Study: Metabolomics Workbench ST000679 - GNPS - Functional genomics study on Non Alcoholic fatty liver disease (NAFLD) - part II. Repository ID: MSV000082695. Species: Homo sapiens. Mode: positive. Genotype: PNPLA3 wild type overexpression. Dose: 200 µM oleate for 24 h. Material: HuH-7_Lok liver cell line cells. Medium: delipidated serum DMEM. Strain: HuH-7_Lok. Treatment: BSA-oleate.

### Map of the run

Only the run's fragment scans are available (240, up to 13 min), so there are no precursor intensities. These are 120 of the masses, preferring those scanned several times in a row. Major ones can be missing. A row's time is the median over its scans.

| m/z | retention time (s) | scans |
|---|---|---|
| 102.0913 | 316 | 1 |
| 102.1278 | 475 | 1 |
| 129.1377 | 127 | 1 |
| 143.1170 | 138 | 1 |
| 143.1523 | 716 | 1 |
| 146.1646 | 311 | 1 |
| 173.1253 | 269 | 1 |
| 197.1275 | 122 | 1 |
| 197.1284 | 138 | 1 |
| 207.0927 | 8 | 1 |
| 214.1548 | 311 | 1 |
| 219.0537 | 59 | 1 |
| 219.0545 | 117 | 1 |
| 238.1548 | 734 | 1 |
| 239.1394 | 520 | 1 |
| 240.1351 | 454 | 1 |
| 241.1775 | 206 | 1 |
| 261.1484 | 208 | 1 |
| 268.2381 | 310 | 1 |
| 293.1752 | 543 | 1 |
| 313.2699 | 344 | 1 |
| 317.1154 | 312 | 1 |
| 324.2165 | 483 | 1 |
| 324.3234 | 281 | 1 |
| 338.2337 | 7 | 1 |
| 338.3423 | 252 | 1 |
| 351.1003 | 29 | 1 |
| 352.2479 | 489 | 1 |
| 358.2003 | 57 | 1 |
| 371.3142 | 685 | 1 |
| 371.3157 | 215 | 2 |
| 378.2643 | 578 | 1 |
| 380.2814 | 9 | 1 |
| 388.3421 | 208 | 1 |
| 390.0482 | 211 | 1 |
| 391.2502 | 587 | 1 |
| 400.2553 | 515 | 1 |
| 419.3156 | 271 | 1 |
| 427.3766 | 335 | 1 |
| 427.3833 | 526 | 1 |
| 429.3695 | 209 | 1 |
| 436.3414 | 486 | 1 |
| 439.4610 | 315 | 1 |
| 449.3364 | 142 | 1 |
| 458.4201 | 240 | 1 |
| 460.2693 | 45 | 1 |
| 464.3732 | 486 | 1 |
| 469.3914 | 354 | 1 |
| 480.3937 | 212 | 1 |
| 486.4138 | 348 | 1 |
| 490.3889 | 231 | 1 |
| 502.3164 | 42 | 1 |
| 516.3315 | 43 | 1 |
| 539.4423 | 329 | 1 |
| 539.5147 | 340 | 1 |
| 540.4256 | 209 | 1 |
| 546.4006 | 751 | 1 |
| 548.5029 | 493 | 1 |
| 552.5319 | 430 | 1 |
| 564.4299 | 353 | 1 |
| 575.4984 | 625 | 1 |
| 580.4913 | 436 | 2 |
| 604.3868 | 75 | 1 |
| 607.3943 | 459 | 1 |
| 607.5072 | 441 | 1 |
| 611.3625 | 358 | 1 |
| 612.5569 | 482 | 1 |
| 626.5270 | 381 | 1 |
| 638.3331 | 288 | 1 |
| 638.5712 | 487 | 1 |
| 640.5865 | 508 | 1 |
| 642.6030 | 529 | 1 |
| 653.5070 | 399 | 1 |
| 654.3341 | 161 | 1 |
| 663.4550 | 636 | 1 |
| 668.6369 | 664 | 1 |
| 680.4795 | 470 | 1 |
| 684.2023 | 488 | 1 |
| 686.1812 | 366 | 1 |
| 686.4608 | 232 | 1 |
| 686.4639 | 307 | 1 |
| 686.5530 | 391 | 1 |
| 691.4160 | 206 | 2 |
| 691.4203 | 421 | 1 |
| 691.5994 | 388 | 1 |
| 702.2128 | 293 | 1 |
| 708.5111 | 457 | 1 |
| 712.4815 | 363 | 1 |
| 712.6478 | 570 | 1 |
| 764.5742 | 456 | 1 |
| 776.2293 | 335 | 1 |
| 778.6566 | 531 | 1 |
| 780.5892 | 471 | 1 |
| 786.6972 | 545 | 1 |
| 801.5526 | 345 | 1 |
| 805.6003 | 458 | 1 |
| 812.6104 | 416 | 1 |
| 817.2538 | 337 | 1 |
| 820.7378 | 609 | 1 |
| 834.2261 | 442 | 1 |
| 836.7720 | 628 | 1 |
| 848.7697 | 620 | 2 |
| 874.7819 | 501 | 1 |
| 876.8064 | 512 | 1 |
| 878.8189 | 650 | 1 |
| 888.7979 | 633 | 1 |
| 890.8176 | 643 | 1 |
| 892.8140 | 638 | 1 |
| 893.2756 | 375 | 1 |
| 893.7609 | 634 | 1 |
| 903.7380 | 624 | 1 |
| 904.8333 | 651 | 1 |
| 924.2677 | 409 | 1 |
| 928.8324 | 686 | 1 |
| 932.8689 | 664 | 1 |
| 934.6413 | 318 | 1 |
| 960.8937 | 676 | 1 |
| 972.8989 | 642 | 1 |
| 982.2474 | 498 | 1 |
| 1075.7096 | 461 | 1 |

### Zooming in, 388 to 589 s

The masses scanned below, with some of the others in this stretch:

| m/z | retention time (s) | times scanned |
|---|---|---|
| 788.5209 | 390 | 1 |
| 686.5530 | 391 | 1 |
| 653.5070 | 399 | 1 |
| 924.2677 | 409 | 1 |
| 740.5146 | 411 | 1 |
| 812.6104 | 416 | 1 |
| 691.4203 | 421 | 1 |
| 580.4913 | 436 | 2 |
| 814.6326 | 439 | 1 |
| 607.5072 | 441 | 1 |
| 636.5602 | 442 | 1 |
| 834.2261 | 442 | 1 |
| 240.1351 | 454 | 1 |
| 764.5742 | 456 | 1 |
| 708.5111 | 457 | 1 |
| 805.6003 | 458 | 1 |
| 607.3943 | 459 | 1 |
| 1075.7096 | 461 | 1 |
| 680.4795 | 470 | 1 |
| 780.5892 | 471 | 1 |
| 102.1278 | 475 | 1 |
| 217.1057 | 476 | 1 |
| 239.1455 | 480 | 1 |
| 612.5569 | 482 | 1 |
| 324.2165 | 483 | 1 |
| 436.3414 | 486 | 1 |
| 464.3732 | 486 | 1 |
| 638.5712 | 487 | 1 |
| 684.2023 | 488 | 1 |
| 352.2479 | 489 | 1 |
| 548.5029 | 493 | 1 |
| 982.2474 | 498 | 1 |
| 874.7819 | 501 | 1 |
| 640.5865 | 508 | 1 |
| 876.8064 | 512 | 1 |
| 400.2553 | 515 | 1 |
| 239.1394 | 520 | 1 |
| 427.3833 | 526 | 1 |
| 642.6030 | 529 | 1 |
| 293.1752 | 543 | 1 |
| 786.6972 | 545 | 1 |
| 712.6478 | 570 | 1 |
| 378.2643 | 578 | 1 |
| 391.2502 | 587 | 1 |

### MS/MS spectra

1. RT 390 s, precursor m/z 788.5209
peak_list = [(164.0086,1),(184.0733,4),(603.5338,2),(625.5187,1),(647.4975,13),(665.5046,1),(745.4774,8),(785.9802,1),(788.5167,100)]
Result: Ion formula probably C43H76NNaO8P+. Confidence 0.66.
Fragment ions: 788.5167 precursor; 745.4774 C41H71NaO8P+; 164.0086 C2H8NNaO4P+

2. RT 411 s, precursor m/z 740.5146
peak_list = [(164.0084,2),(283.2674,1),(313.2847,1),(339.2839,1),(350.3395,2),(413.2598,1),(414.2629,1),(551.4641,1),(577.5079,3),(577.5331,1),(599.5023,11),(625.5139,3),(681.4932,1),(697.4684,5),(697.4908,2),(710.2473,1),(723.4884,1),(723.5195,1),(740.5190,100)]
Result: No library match. No confident formula.

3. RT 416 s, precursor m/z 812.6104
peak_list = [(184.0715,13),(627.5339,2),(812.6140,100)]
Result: Ion C46H87NO8P+, likely [M+H]+ of C46H86NO8P; structure open. Confidence 0.84. Class: Glycerophospholipids. A better scan would help confirm this.
Fragment ions: 812.6140 precursor; 627.5339 C41H71O4+; 184.0715 C5H15NO4P+

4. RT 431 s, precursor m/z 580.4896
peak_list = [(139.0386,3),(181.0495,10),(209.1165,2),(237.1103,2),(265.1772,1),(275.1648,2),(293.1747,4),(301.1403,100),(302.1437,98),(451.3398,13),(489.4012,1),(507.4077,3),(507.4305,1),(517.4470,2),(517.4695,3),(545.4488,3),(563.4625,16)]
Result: Ion formula probably C33H67NNaO5+. This ion alone may not settle the call.

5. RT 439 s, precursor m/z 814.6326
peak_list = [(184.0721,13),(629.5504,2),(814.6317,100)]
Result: Ion formula probably C46H89NO8P+. Confidence 0.60.
Fragment ions: 814.6317 precursor; 629.5504 C41H73O4+; 184.0721 C5H15NO4P+

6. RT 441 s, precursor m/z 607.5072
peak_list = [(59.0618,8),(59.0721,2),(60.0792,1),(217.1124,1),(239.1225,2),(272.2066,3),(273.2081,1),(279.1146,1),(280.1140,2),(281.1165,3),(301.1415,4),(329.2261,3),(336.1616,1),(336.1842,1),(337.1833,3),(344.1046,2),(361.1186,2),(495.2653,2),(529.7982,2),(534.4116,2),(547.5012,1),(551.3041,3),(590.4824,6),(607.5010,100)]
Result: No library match. No confident formula. Precursor loses NH3 to 590.4824. Small ions: 60.0792 C3H10N+, 59.0618 C2H7N2+.

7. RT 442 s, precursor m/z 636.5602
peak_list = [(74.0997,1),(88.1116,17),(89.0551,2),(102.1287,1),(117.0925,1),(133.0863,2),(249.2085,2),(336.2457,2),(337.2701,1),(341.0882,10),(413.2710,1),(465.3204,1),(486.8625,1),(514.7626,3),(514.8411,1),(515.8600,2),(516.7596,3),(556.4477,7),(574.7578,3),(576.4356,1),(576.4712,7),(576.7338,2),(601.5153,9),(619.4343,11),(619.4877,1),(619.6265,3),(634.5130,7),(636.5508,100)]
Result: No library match. No confident formula. Small ions: 117.0925 C6H13O2+, 88.1116 C5H14N+.

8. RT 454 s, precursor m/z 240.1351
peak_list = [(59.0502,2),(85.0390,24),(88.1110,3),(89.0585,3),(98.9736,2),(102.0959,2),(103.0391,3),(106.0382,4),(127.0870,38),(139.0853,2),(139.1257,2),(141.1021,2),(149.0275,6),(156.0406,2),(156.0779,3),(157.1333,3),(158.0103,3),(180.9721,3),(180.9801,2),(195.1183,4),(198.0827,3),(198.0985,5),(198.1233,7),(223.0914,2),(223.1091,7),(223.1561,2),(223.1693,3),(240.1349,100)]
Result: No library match. Formula candidates: C11H18N3O3+ 0.72. If right, neutral C11H17N3O3, [M+H]+. If C11H18N3O3+: assigned ions: 223.1091 C11H15N2O3+, 198.1233 C9H16N3O2+, 157.1333 C8H17N2O+, 156.0406 C5H6N3O3+, 141.1021 C7H13N2O+, 139.0853 C7H11N2O+, 127.0870 C6H11N2O+, 103.0391 C4H7O3+, 88.1110 C5H14N+, 85.0390 C3H5N2O+, 59.0502 C3H7O+. Precursor loses NH3 to 223.1091, C2H2O to 198.1233.

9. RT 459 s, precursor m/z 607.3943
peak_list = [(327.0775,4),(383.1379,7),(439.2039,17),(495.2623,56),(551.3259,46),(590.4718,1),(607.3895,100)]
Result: Ion C38H56O4P+, likely [M+H]+ of C38H55O4P; structure open. Confidence 0.87. Class: Organic phosphoric acids and derivatives.
Structure candidates for C38H55O4P [M+H]+, most likely first: 16% CC(C)(C)c1ccc(OP(=O)(Oc2ccc(C(C)(C)C)cc2C(C)(C)C)Oc2ccc(C(C)(C)C)cc2C(C)(C)C)cc1 (in silico); 4% (2-tert-butylphenyl) bis(2,4-ditert-butylphenyl) phosphate, CC(C)(C)c1ccc(OP(=O)(Oc2ccccc2C(C)(C)C)Oc2ccc(C(C)(C)C)cc2C(C)(C)C)c(C(C)(C)C)c1; 80% other
Fragment ions: 607.3895 precursor; 551.3259 C34H48O4P+; 495.2623 C30H40O4P+; 439.2039 C26H32O4P+; 383.1379 C22H24O4P+

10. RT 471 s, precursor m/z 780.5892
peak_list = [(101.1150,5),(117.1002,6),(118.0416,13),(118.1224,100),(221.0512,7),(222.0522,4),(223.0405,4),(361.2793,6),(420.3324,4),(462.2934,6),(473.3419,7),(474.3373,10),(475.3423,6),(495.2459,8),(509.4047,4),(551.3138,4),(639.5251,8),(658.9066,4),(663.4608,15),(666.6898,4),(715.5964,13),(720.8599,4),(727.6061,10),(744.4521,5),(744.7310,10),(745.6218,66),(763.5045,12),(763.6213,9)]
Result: Ion formula probably C45H83NO7P+. Confidence 0.59.
Fragment ions: 474.3373 C25H49NO5P+; 462.2934 C23H45NO6P+; 222.0522 C7H13NO5P+; 118.1224 C6H16NO+

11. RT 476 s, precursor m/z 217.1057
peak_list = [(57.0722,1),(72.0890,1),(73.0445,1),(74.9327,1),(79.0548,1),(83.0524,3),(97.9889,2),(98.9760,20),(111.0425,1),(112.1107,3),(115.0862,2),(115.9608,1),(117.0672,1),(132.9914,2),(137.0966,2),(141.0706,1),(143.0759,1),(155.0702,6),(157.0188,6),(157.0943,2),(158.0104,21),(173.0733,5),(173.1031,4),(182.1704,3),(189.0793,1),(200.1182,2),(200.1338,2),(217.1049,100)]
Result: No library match. No confident formula. Small ions: 141.0706 C11H9+, 115.0862 C5H11N2O+, 112.1107 C7H14N+.

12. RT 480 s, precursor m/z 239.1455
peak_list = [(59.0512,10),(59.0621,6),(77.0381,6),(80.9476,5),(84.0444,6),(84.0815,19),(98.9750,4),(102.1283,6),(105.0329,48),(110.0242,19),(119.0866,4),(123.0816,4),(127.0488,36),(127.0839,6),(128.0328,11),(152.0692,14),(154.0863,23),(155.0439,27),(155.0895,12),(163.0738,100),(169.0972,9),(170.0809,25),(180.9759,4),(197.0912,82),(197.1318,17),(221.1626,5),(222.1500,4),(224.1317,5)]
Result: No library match. No confident formula. Small ions: 84.0444 C4H6NO+.

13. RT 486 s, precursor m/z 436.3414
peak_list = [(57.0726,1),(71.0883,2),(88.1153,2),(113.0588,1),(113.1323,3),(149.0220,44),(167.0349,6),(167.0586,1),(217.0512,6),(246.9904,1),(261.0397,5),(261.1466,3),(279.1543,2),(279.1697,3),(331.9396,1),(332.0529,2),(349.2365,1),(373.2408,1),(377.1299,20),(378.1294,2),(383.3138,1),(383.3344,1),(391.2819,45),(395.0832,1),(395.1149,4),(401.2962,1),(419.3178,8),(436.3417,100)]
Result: Ion formula probably C26H46NO4+. This spectrum alone may not be enough to confirm it. Confidence 0.55.
Fragment ions: 436.3417 precursor; 419.3178 C26H43O4+; 391.2819 C24H39O4+; 167.0349 C8H7O4+; 149.0220 C8H5O3+; 113.1323 C8H17+

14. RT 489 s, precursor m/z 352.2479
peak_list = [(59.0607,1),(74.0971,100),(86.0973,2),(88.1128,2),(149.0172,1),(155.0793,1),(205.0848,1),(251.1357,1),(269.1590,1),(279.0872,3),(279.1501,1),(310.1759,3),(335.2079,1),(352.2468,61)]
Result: Ion formula probably C20H34NO4+. A better scan would help confirm this. Confidence 0.90.
Fragment ions: 352.2468 precursor; 74.0971 C4H12N+

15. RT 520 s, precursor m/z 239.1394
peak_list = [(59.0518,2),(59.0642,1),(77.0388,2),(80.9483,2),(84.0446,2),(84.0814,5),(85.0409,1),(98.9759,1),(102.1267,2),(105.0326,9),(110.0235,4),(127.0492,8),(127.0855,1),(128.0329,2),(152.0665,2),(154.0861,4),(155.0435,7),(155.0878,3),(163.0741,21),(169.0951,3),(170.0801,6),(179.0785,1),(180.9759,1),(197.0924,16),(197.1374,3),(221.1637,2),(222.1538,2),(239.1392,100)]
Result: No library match. Formula candidates: C12H19N2O3+ 0.47. Precursor loses C3H6 to 197.0924. Small ions: 102.1267 C6H16N+, 84.0814 C5H10N+, 84.0446 C4H6NO+, 77.0388 C6H5+.

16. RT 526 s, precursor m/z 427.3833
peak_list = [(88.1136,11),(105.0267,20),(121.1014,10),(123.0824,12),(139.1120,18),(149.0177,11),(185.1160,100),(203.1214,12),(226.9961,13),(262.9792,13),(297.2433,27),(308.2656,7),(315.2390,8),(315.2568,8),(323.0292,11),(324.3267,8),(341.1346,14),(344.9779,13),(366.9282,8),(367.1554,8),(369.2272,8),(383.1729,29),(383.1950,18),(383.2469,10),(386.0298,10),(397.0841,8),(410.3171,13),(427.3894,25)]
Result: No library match. No confident formula. Small ions: 121.1014 C9H13+, 88.1136 C5H14N+.

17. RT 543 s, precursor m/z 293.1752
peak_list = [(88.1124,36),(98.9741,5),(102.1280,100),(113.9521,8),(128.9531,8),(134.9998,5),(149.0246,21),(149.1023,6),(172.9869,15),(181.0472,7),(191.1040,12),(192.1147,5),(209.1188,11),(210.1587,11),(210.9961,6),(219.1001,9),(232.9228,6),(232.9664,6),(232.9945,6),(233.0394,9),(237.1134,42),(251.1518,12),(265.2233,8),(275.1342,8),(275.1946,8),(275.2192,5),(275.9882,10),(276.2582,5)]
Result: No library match. Formula candidates: C18H21N4+ 0.12. Precursor loses C4H8 to 237.1134. Small ions: 102.1280 C6H16N+, 88.1124 C5H14N+.

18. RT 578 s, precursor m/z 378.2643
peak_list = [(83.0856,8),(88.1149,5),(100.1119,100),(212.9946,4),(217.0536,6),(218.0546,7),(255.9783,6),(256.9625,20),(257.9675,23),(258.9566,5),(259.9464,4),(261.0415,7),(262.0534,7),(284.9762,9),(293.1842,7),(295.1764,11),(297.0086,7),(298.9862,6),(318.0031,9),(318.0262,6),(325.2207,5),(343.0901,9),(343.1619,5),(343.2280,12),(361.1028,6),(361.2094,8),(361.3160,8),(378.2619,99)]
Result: Ion formula probably C22H36NO4+. Confidence 0.80.
Fragment ions: 378.2619 precursor; 343.2280 C22H31O3+; 100.1119 C6H14N+; 83.0856 C6H11+

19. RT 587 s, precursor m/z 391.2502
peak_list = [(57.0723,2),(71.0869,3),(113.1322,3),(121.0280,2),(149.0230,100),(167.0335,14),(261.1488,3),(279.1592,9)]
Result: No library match. Formula candidates: C23H35O5+ 0.33.

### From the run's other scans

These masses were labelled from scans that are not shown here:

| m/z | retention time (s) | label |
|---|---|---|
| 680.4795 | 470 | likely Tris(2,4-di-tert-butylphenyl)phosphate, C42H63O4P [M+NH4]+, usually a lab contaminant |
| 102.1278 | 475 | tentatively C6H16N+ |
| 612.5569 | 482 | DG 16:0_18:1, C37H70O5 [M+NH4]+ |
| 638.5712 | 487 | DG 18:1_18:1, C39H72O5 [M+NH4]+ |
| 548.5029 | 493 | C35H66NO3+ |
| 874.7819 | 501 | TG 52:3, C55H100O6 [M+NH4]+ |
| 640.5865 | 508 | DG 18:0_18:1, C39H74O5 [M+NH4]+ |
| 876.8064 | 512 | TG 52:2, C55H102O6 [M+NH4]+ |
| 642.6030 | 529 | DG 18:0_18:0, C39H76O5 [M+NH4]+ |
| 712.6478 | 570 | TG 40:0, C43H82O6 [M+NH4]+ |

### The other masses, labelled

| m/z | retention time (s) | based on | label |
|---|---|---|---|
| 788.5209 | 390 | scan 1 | tentatively C43H76NNaO8P+ |
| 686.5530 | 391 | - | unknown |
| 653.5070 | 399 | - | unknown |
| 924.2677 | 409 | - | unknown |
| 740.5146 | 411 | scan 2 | unknown |
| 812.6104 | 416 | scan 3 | probably C46H86NO8P [M+H]+ |
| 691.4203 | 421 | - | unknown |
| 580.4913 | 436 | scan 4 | tentatively C33H67NNaO5+ |
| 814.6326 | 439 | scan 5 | tentatively C46H89NO8P+ |
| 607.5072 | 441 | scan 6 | unknown |
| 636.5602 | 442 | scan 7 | unknown |
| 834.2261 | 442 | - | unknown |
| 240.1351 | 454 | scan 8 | unknown |
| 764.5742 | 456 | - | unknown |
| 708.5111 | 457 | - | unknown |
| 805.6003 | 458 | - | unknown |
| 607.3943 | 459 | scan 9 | probably C38H55O4P [M+H]+ |
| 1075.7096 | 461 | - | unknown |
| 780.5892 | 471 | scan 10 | tentatively C45H83NO7P+ |
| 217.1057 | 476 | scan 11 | unknown |
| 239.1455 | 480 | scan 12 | unknown |
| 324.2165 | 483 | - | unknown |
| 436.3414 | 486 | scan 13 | tentatively C26H46NO4+ |
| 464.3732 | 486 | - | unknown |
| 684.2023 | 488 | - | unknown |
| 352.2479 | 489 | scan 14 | tentatively C20H34NO4+ |
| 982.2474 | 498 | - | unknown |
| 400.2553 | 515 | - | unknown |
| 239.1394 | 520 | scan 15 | unknown |
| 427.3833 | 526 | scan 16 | unknown |
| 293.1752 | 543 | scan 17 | unknown |
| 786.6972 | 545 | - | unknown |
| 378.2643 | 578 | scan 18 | tentatively C22H36NO4+ |
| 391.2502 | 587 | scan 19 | unknown |